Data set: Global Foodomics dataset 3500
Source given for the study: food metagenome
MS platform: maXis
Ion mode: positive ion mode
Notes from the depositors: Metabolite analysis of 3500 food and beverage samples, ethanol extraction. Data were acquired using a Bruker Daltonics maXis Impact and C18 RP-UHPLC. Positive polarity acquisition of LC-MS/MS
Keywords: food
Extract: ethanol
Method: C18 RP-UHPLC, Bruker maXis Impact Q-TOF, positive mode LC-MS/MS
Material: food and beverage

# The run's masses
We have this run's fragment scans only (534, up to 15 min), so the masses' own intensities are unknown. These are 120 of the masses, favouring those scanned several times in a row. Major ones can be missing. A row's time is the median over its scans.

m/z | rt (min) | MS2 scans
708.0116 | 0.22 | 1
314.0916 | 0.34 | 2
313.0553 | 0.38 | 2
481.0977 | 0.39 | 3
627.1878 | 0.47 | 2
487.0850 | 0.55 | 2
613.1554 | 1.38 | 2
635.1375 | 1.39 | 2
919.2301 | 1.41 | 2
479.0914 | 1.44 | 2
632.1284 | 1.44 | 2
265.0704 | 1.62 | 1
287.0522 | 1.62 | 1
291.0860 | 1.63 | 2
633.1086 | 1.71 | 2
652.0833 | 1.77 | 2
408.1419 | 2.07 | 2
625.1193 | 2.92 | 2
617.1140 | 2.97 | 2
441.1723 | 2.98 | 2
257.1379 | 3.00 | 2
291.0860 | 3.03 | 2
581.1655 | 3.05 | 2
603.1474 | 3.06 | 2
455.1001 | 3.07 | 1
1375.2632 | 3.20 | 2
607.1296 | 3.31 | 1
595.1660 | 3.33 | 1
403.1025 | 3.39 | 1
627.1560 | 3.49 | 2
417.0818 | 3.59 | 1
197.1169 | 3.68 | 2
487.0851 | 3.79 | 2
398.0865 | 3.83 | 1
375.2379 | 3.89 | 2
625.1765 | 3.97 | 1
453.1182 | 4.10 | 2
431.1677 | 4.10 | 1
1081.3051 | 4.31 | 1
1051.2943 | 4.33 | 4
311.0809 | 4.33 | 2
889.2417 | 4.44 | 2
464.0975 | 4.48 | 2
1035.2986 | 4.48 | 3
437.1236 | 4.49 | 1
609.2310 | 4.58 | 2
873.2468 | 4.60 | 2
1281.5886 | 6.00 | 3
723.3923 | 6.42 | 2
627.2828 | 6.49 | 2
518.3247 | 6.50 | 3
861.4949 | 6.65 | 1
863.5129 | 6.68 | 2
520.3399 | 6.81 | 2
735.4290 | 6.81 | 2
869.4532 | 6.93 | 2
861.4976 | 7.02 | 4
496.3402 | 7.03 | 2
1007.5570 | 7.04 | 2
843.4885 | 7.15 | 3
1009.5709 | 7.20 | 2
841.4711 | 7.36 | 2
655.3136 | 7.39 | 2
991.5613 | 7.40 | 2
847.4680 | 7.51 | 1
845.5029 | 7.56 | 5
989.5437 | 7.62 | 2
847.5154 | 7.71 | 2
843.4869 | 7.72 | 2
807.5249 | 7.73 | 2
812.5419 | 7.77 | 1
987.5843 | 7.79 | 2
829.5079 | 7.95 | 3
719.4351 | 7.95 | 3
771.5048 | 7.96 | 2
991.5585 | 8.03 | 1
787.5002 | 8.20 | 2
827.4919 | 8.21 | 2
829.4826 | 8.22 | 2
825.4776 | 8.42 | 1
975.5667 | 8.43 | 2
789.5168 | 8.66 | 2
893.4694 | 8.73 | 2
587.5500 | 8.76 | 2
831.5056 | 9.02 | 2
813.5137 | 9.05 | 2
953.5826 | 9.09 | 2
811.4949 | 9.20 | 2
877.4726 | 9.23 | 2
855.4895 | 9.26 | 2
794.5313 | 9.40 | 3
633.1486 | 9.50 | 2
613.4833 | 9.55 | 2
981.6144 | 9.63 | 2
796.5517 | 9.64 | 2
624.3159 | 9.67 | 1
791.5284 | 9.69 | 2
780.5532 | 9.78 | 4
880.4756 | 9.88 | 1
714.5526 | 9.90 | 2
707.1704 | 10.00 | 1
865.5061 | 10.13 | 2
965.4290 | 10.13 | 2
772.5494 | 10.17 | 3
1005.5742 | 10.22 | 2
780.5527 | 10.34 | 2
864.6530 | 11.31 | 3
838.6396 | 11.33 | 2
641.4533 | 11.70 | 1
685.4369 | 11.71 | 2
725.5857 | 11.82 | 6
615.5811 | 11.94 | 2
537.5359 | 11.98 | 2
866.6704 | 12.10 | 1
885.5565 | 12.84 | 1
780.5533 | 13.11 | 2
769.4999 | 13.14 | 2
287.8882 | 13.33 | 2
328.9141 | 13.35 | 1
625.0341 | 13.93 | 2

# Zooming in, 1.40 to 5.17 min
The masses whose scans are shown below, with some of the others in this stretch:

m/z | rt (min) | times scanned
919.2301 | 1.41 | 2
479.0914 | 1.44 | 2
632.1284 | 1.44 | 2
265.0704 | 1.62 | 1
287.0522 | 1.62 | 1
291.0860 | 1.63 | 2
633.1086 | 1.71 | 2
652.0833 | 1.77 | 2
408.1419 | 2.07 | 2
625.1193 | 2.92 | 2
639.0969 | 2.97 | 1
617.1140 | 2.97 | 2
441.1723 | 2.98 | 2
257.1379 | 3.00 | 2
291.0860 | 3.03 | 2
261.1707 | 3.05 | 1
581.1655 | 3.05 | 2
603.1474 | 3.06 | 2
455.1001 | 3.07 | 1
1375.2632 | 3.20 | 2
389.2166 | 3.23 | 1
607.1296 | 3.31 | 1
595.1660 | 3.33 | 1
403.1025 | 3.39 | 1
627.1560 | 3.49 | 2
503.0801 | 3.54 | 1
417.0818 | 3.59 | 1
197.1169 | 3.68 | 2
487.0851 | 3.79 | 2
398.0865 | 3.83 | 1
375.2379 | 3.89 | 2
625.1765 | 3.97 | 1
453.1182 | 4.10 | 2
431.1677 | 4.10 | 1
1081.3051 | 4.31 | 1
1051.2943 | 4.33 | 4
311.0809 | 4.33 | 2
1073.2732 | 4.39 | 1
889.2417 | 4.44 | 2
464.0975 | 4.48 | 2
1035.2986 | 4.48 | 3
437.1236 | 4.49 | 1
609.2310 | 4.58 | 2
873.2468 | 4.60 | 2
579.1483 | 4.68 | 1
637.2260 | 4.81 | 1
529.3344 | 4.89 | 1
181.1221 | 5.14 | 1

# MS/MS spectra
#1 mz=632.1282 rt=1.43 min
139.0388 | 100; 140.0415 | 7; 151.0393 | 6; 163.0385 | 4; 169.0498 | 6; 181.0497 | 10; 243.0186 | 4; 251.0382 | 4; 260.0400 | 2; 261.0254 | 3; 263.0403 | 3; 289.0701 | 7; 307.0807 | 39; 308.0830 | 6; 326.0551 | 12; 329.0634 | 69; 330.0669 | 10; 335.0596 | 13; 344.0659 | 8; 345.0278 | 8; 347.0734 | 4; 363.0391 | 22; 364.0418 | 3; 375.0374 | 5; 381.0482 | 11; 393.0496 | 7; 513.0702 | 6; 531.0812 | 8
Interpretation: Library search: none. Ranked ion formulas (unconfirmed): C21H30NO21+ 0.15.

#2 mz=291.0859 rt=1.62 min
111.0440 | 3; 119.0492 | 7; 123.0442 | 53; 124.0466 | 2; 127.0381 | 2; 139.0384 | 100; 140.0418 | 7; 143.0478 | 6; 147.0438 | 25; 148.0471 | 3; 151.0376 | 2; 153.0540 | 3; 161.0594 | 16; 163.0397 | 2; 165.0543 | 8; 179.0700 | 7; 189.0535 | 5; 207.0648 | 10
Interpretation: Level 2: epicatechin | C15H14O6 | [M+H]+ | Oc1cc(O)c2c(c1)OC(c1ccc(O)c(O)c1)C(O)C2 Could also be 3`,4,4`,5,7-Pentahydroxyflavan (Oc1cc(O)c2c(c1)OC(c1ccc(O)c(O)c1)CC2O).
Fragment ions: 111.0440 C6H7O2+ (loss of C9H8O4); 119.0492 C8H7O+ (loss of C7H8O5); 123.0442 C7H7O2+ (loss of C8H8O4); 127.0381 C6H7O3+ (loss of C9H8O3); 139.0384 C7H7O3+ (loss of C8H8O3); 147.0438 C9H7O2+ (loss of C6H8O4); 153.0540 C8H9O3+ (loss of C7H6O3); 161.0594 C10H9O2+ (loss of C5H6O4); 165.0543 C9H9O3+ (loss of C6H6O3); 179.0700 C10H11O3+ (loss of C5H4O3); 189.0535 C11H9O3+ (loss of C4H6O3); 207.0648 C11H11O4+ (loss of C4H4O2)

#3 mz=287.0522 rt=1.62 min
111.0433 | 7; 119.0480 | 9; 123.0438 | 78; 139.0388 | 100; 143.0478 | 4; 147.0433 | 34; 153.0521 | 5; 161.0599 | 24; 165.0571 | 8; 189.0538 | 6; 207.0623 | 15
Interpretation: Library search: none. Ranked ion formulas (unconfirmed): C8H11ClF3N4O2+ 0.65; C11H15N2O3S2+ 0.23; C13H12NaO6+ 0.12. The first would be C8H10ClF3N4O2 as [M+H]+. Under C8H11ClF3N4O2+: fragments: 153.0521 C6H8F3O+, 147.0433 C4H8ClN4+.

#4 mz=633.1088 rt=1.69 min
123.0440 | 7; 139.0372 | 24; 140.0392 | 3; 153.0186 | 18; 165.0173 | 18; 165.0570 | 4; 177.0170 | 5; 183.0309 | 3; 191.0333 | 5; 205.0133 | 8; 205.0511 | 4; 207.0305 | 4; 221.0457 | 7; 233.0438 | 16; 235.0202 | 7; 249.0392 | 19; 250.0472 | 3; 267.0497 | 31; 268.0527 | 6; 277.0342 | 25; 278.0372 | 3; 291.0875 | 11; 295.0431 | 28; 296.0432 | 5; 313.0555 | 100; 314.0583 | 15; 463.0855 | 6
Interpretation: Likely formula C28H24O17 ([M+H]+, ion C28H25O17+).
Candidates for C28H24O17 [M+H]+, with the chance of each: O=C(OC1Cc2c(O)cc3c(c2OC1c1cc(O)c(O)c(O)c1)C1(O)C(=O)OC(C(O)CO)C1(O)O3)c1cc(O)c(O)c(O)c1 0.37; O=C1OC(C(O)COc2c(O)cc(O)c3c2OC(c2cc(O)c(O)c(O)c2)C(OC(=O)c2cc(O)c(O)c(O)c2)C3)C(O)=C1O 0.03; none of these 0.60
Fragment ions: 123.0440 C7H7O2+; 153.0186 C7H5O4+; 165.0173 C8H5O4+; 177.0170 C9H5O4+; 191.0333 C10H7O4+; 233.0438 C12H9O5+; 249.0392 C12H9O6+; 267.0497 C12H11O7+; 277.0342 C13H9O7+; 291.0875 C15H15O6+; 295.0431 C13H11O8+; 313.0555 C13H13O9+; 463.0855 C21H19O12+ (loss of C7H6O5)

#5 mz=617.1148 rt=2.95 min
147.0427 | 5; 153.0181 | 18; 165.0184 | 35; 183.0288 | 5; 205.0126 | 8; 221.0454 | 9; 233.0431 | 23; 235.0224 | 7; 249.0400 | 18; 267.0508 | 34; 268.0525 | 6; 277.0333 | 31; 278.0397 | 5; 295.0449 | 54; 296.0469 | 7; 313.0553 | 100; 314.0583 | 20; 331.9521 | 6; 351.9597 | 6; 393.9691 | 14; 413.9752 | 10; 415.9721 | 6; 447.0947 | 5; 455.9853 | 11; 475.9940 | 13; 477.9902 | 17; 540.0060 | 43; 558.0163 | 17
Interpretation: Likely formula C28H24O16 ([M+H]+, ion C28H25O16+).
Fragment ions: 153.0181 C7H5O4+; 165.0184 C8H5O4+; 183.0288 C8H7O5+; 221.0454 C11H9O5+; 233.0431 C12H9O5+; 235.0224 C11H7O6+; 249.0400 C12H9O6+; 267.0508 C12H11O7+; 277.0333 C13H9O7+; 295.0449 C13H11O8+; 313.0553 C13H13O9+

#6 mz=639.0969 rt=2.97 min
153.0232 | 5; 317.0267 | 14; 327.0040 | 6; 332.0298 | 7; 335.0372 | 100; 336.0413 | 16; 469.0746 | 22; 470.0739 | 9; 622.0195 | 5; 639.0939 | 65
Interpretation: Comes out with scan 5, and the two masses fit one molecule, C28H24O16, as [M+H]+ there and [M+Na]+ here. So this ion is probably C28H24NaO16+.

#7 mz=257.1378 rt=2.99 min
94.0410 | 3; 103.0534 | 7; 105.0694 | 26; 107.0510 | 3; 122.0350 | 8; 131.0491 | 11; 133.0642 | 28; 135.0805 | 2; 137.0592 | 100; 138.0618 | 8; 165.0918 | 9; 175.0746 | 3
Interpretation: Likely formula C13H20O5 ([M+H]+, ion C13H21O5+).
Candidates for C13H20O5 [M+H]+, with the chance of each: 2-[4-(3-Hydroxypropyl)-2-methoxyphenoxy]-1,3-propanediol, COc1cc(CCCO)ccc1OC(CO)CO 0.50; none of these 0.50
Fragment ions: 103.0534 C8H7+; 105.0694 C8H9+ (loss of C5H12O5); 131.0491 C9H7O+; 133.0642 C9H9O+; 137.0592 C8H9O2+ (loss of C5H12O3)

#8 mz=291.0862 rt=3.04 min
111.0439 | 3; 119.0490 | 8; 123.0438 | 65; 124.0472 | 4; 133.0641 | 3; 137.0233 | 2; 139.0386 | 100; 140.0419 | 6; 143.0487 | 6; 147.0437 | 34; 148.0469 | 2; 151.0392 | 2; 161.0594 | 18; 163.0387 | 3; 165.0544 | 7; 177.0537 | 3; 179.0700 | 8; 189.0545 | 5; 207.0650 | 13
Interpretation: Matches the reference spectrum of epicatechin. Formula C15H14O6, ion [M+H]+, structure Oc1cc(O)c2c(c1)OC(c1ccc(O)c(O)c1)C(O)C2. Alternative with the same formula: 3`,4,4`,5,7-Pentahydroxyflavan (Oc1cc(O)c2c(c1)OC(c1ccc(O)c(O)c1)CC2O).
Fragment ions: 111.0439 C6H7O2+ (loss of C9H8O4); 119.0490 C8H7O+ (loss of C7H8O5); 123.0438 C7H7O2+ (loss of C8H8O4); 133.0641 C9H9O+ (loss of C6H6O5); 137.0233 C7H5O3+ (loss of C8H10O3); 139.0386 C7H7O3+ (loss of C8H8O3); 143.0487 C10H7O+ (loss of C5H8O5); 147.0437 C9H7O2+ (loss of C6H8O4); 151.0392 C8H7O3+ (loss of C7H8O3); 161.0594 C10H9O2+ (loss of C5H6O4); 163.0387 C9H7O3+ (loss of C6H8O3); 165.0544 C9H9O3+ (loss of C6H6O3); 177.0537 C10H9O3+ (loss of C5H6O3); 179.0700 C10H11O3+ (loss of C5H4O3); 189.0545 C11H9O3+ (loss of C4H6O3); 207.0650 C11H11O4+ (loss of C4H4O2)

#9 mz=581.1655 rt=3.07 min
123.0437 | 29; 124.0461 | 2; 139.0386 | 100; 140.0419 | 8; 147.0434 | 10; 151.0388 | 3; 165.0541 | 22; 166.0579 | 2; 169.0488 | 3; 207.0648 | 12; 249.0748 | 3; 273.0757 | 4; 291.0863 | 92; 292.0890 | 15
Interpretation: Comes out with scan 8, and together they fit one molecule, C15H14O6, as [M+H]+ there and [2M+H]+ here. The ion is then C30H29O12+.
Fragment ions: 123.0437 C7H7O2+; 139.0386 C7H7O3+; 147.0434 C9H7O2+; 165.0541 C9H9O3+; 207.0648 C11H11O4+; 273.0757 C15H13O5+; 291.0863 C15H15O6+

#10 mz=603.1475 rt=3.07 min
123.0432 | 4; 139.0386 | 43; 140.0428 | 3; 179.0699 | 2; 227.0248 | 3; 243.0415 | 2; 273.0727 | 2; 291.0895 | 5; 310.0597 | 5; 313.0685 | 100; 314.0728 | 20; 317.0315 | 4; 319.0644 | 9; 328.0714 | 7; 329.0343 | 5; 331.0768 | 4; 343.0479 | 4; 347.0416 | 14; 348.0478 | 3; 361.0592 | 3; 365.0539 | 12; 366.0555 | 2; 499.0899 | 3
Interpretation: Appears at about the same time as scan 8, and the two masses fit one molecule, C15H14O6, as [M+H]+ there and [2M+Na]+ here. That would make the ion C30H28NaO12+.
Fragment ions: 139.0386 C7H7O3+; 331.0768 C15H16NaO7+

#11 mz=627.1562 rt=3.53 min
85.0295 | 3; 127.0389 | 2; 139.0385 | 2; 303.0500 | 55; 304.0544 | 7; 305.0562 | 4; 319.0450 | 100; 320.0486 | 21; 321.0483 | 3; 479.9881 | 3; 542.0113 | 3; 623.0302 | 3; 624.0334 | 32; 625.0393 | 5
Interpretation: The ion is C27H31O17+. Class: Flavonoids.
Fragment ions: 303.0500 C15H11O7+; 319.0450 C15H11O8+

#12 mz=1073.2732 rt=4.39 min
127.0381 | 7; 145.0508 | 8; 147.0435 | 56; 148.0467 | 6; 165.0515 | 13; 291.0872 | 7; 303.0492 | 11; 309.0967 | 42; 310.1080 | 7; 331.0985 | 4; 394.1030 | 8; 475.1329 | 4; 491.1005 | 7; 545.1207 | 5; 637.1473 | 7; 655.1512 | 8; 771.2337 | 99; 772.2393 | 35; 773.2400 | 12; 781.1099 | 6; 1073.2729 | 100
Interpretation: Likely formula C47H54O27 ([M+Na]+, ion C47H54NaO27+).
Candidates for C47H54O27 [M+Na]+, with the chance of each: Camelliquercetiside A, CC1OC(OCC2OC(Oc3c(-c4ccc(O)c(O)c4)oc4cc(O)cc(O)c4c3=O)C(OC(=O)C=Cc3ccc(O)cc3)C(OC3OCC(O)C(O)C3O)C2O)C(O)C(OC2OC(CO)C(O)C(O)C2O)C1O 0.13; none of these 0.87
Fragment ions: 127.0381 C6H7O3+; 147.0435 C9H7O2+; 165.0515 C7H10NaO3+; 291.0872 C15H15O6+; 303.0492 C15H11O7+; 309.0967 C15H17O7+; 331.0985 C12H20NaO9+; 637.1473 C21H33O22+; 1073.2729 C47H54NaO27+ precursor

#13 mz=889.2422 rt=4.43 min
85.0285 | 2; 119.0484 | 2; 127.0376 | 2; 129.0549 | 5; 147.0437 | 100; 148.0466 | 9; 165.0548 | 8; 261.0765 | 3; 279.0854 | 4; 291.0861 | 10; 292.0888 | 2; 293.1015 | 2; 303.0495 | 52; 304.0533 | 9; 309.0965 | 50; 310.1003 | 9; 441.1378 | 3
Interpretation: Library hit: camelliquercetiside C; C41H44O22; [M+H]+; CC1OC(OCC2OC(Oc3c(-c4ccc(O)c(O)c4)oc4cc(O)cc(O)c4c3=O)C(OC(=O)C=Cc3ccc(O)cc3)C(OC3OCC(O)C(O)C3O)C2O)C(O)C(O)C1O. A positional isomer or stereoisomer could give the same spectrum.
Fragment ions: 119.0484 C8H7O+; 129.0549 C6H9O3+; 147.0437 C9H7O2+; 165.0548 C9H9O3+; 261.0765 C14H13O5+; 279.0854 C14H15O6+; 291.0861 C15H15O6+; 293.1015 C15H17O6+; 303.0495 C15H11O7+; 309.0965 C15H17O7+; 441.1378 C20H25O11+

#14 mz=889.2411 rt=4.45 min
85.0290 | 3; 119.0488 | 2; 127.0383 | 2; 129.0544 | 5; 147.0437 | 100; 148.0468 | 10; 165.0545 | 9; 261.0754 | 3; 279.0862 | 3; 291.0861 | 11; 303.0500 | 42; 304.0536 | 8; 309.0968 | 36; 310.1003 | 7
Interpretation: Level 2: camelliquercetiside C | C41H44O22 | [M+H]+ | CC1OC(OCC2OC(Oc3c(-c4ccc(O)c(O)c4)oc4cc(O)cc(O)c4c3=O)C(OC(=O)C=Cc3ccc(O)cc3)C(OC3OCC(O)C(O)C3O)C2O)C(O)C(O)C1O Stereochemistry is not determined.
Fragment ions: 119.0488 C8H7O+; 127.0383 C6H7O3+; 129.0544 C6H9O3+; 147.0437 C9H7O2+; 165.0545 C9H9O3+; 261.0754 C14H13O5+; 279.0862 C14H15O6+; 291.0861 C15H15O6+; 303.0500 C15H11O7+; 309.0968 C15H17O7+

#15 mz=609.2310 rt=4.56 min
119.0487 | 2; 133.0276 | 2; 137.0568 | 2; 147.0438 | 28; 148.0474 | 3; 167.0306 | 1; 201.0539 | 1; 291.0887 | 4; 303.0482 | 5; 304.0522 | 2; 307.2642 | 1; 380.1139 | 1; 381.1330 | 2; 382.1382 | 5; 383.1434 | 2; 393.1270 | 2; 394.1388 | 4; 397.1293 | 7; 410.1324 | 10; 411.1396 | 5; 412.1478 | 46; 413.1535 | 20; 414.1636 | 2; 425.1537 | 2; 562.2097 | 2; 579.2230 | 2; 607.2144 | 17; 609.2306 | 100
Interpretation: Likely formula C31H38O11 ([M+Na]+, ion C31H38NaO11+).
Candidates for C31H38O11 [M+Na]+, with the chance of each: COc1cc(C(O)C(CO)Oc2c(OC)cc(C3Oc4c(OC)cc(CCCO)cc4C3CO)cc2OC)ccc1O 0.10; COc1cc(CC2COC(c3cc(OC)c(OC(CO)C(O)c4ccc(O)c(OC)c4)c(OC)c3)C2CO)ccc1O 0.06; COc1ccc(C(O)C(CO)Oc2c(OC)cc(C3Oc4c(OC)cc(CCCO)cc4C3CO)cc2OC)cc1O 0.03; none of these 0.81
Fragment ions: 147.0438 C9H7O2+; 381.1330 C22H21O6+; 397.1293 C22H21O7+; 410.1324 C21H23NaO7+•; 411.1396 C21H24NaO7+ (loss of C10H14O4); 412.1478 C21H25NaO7+•; 425.1537 C22H26NaO7+ (loss of C9H12O4); 609.2306 C31H38NaO11+ precursor

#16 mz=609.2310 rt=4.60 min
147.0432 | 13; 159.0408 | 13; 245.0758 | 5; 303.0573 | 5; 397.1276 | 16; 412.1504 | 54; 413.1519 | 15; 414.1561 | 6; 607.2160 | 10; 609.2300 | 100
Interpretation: Likely formula C31H38O11 ([M+Na]+, ion C31H38NaO11+).
Candidates for C31H38O11 [M+Na]+, with the chance of each: COc1cc(C(O)C(CO)Oc2c(OC)cc(C3Oc4c(OC)cc(CCCO)cc4C3CO)cc2OC)ccc1O 0.11; COc1cc(CC2COC(c3cc(OC)c(OC(CO)C(O)c4ccc(O)c(OC)c4)c(OC)c3)C2CO)ccc1O 0.06; COc1ccc(C(O)C(CO)Oc2c(OC)cc(C3Oc4c(OC)cc(CCCO)cc4C3CO)cc2OC)cc1O 0.03; none of these 0.80
Fragment ions: 147.0432 C9H7O2+; 159.0408 C8H8NaO2+; 397.1276 C22H21O7+; 609.2300 C31H38NaO11+ precursor

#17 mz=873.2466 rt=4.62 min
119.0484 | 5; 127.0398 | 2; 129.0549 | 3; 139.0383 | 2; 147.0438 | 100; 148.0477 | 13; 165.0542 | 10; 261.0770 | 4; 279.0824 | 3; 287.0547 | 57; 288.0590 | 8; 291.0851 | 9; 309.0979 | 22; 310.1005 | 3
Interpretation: [M+H]+ of camellikaempferoside A (C41H44O21); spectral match. CC1OC(OCC2OC(Oc3c(-c4ccc(O)cc4)oc4cc(O)cc(O)c4c3=O)C(OC(=O)C=Cc3ccc(O)cc3)C(OC3OCC(O)C(O)C3O)C2O)C(O)C(O)C1O Isomers are not excluded.
Fragment ions: 119.0484 C8H7O+; 129.0549 C6H9O3+; 147.0438 C9H7O2+; 165.0542 C9H9O3+; 287.0547 C15H11O6+; 291.0851 C15H15O6+; 309.0979 C15H17O7+

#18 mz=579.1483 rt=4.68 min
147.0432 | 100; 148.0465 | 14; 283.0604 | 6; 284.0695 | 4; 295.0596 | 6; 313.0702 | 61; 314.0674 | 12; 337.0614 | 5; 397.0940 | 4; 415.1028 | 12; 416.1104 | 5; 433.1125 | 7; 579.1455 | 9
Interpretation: Likely formula C30H26O12 ([M+H]+, ion C30H27O12+).
Candidates for C30H26O12 [M+H]+, with the chance of each: Vitexin 2''-O-p-coumarate, O=C(C=Cc1ccc(O)cc1)OC1C(c2c(O)cc(O)c3c(=O)cc(-c4ccc(O)cc4)oc23)OC(CO)C(O)C1O 0.32; O=C(C=Cc1ccc(O)cc1)OCC1OC(c2c(O)cc(O)c3c(=O)cc(-c4ccc(O)cc4)oc23)C(O)C(O)C1O (in silico) 0.14; none of these 0.54
Fragment ions: 147.0432 C9H7O2+; 283.0604 C16H11O5+; 295.0596 C17H11O5+; 313.0702 C17H13O6+; 415.1028 C21H19O9+ (loss of C9H8O3); 433.1125 C21H21O10+ (loss of C9H6O2); 579.1455 C30H27O12+ precursor

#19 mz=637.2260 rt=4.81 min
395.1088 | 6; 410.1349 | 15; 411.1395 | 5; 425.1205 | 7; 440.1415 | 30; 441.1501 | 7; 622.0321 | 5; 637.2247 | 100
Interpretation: Likely formula C32H38O12 ([M+Na]+, ion C32H38NaO12+).
Candidates for C32H38O12 [M+Na]+, with the chance of each: buddlenol C, COc1cc(C(O)C(CO)Oc2c(OC)cc(C3OCC4C(c5cc(OC)c(O)c(OC)c5)OCC34)cc2OC)ccc1O 0.43; COc1cc(C(O)C(OC)Oc2c(OC)cc(C3OCC4C(c5cc(OC)c(O)c(OC)c5)OCC34)cc2OC)ccc1O 0.11; COc1cc(C2OCC3C(c4cc(OC)c(OC(CO)C(O)c5cccc(O)c5OC)c(OC)c4)OCC23)cc(OC)c1O 0.07; COc1ccc(C(O)C(CO)Oc2c(OC)cc(C3OCC4C(c5cc(OC)c(O)c(OC)c5)OCC34)cc2OC)cc1O 0.07; COc1cc(C(O)C(CO)Oc2c(OC)cc(C3OC(c4cc(OC)c(O)c(OC)c4)C4COCC34)cc2OC)ccc1O 0.03; none of these 0.29
Fragment ions: 395.1088 C20H20NaO7+; 440.1415 C22H25NaO8+•; 441.1501 C22H26NaO8+ (loss of C10H12O4); 637.2247 C32H38NaO12+ precursor

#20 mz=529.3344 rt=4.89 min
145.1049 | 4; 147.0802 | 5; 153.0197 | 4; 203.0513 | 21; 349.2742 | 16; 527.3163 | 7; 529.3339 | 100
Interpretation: Best ion formula, uncertain: C26H50NaO9+.

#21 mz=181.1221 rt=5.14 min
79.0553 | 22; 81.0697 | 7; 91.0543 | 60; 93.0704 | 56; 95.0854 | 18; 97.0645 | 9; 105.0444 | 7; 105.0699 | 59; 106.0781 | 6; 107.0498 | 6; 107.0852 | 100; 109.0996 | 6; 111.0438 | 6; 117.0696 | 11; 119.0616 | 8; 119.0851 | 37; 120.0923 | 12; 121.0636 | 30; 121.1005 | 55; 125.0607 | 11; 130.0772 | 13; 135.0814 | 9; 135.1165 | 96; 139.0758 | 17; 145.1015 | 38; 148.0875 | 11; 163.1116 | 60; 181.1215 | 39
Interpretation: Level 3: C11H16O2 | [M+H]+ | Dihydroactinidiolide or isomer | CC1(C)CCCC2(C)OC(=O)C=C12.
Fragment ions: 81.0697 C6H9+ (loss of C5H8O2); 91.0543 C7H7+ (loss of C4H10O2); 93.0704 C7H9+ (loss of C4H8O2); 95.0854 C7H11+ (loss of C4H6O2); 97.0645 C6H9O+ (loss of C5H8O); 105.0699 C8H9+ (loss of C3H8O2); 107.0498 C7H7O+ (loss of C4H10O); 107.0852 C8H11+ (loss of C3H6O2); 111.0438 C6H7O2+ (loss of C5H10); 117.0696 C9H9+; 119.0851 C9H11+ (loss of C2H6O2); 120.0923 C9H12+•; 121.0636 C8H9O+ (loss of C3H8O); 121.1005 C9H13+ (loss of C2H4O2); 130.0772 C10H10+•; 135.1165 C10H15+ (loss of CH2O2); 139.0758 C8H11O2+ (loss of C3H6); 145.1015 C11H13+ (loss of 2 H2O); 163.1116 C11H15O+ (loss of H2O); 181.1215 C11H17O2+ precursor

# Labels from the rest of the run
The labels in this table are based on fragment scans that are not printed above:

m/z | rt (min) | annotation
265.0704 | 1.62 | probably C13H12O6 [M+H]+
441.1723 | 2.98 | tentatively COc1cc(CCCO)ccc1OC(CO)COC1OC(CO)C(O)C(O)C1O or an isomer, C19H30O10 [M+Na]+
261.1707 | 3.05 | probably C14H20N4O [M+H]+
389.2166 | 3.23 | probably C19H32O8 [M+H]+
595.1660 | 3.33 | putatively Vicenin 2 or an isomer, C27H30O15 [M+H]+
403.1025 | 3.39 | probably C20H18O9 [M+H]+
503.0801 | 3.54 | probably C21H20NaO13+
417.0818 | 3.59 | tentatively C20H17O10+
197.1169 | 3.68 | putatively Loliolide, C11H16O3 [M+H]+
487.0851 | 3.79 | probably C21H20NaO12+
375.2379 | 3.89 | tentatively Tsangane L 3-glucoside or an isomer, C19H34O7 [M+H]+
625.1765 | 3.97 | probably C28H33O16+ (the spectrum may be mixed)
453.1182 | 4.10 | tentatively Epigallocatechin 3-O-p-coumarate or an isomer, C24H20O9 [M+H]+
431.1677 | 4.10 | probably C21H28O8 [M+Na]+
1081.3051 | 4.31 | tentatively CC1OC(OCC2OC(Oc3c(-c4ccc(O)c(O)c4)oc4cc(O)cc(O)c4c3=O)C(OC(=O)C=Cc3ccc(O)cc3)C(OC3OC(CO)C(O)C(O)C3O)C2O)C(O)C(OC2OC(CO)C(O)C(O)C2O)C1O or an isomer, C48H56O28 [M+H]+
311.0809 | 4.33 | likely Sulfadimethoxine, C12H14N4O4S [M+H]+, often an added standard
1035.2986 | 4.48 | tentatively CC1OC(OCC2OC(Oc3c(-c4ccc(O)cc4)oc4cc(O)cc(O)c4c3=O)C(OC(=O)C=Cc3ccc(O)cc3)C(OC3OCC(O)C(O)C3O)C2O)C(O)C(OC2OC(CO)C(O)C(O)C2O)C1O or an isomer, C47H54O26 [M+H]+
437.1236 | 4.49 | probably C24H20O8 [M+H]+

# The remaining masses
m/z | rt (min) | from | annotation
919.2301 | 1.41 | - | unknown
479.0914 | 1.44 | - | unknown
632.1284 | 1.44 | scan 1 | unknown
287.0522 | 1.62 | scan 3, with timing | probably [M+Na]+ of the molecule that gives 265.0704 (C13H12O6)
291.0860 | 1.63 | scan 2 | putatively epicatechin or an isomer, C15H14O6 [M+H]+
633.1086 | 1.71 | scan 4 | probably C28H24O17 [M+H]+
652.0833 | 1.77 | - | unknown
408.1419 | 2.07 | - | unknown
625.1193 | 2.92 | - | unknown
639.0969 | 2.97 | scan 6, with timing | probably [M+Na]+ of the molecule that gives 617.1140 (C28H24O16)
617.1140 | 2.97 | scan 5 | probably C28H24O16 [M+H]+
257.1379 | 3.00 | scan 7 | probably C13H20O5 [M+H]+
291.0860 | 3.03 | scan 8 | putatively epicatechin or an isomer, C15H14O6 [M+H]+
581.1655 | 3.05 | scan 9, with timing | probably [2M+H]+ of the molecule that gives 291.0860 (putatively epicatechin or an isomer)
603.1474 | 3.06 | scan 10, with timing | probably [2M+Na]+ of the molecule that gives 291.0860 (putatively epicatechin or an isomer)
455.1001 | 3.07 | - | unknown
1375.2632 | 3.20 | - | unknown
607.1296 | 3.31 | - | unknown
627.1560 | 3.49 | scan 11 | C27H31O17+
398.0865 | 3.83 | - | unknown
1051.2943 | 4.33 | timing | probably [M+H]+ of the molecule that gives 1073.2732 (C47H54O27)
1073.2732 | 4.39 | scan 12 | probably C47H54O27 [M+Na]+
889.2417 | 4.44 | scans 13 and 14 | putatively camelliquercetiside C or an isomer, C41H44O22 [M+H]+
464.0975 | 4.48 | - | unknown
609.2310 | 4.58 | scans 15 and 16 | probably C31H38O11 [M+Na]+
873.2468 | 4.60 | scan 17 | putatively camellikaempferoside A or an isomer, C41H44O21 [M+H]+
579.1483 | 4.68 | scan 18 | probably C30H26O12 [M+H]+
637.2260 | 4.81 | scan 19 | probably C32H38O12 [M+Na]+
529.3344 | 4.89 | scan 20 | tentatively C26H50NaO9+
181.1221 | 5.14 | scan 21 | tentatively Dihydroactinidiolide or an isomer, C11H16O2 [M+H]+

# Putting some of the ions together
- At 1.62 min, 2 masses probably come from one molecule, C13H12O6: 265.0704 [M+H]+ and 287.0522 [M+Na]+.
- At 2.97 min, 2 masses probably come from one molecule, C28H24O16: 617.1140 [M+H]+ and 639.0969 [M+Na]+.
- At 3.03 min, 3 masses probably come from one molecule, putatively epicatechin or an isomer (C15H14O6): 291.0860 [M+H]+, 581.1655 [2M+H]+ and 603.1474 [2M+Na]+.
- At 4.39 min, 2 masses probably come from one molecule, C47H54O27: 1073.2732 [M+Na]+ and 1051.2943 [M+H]+.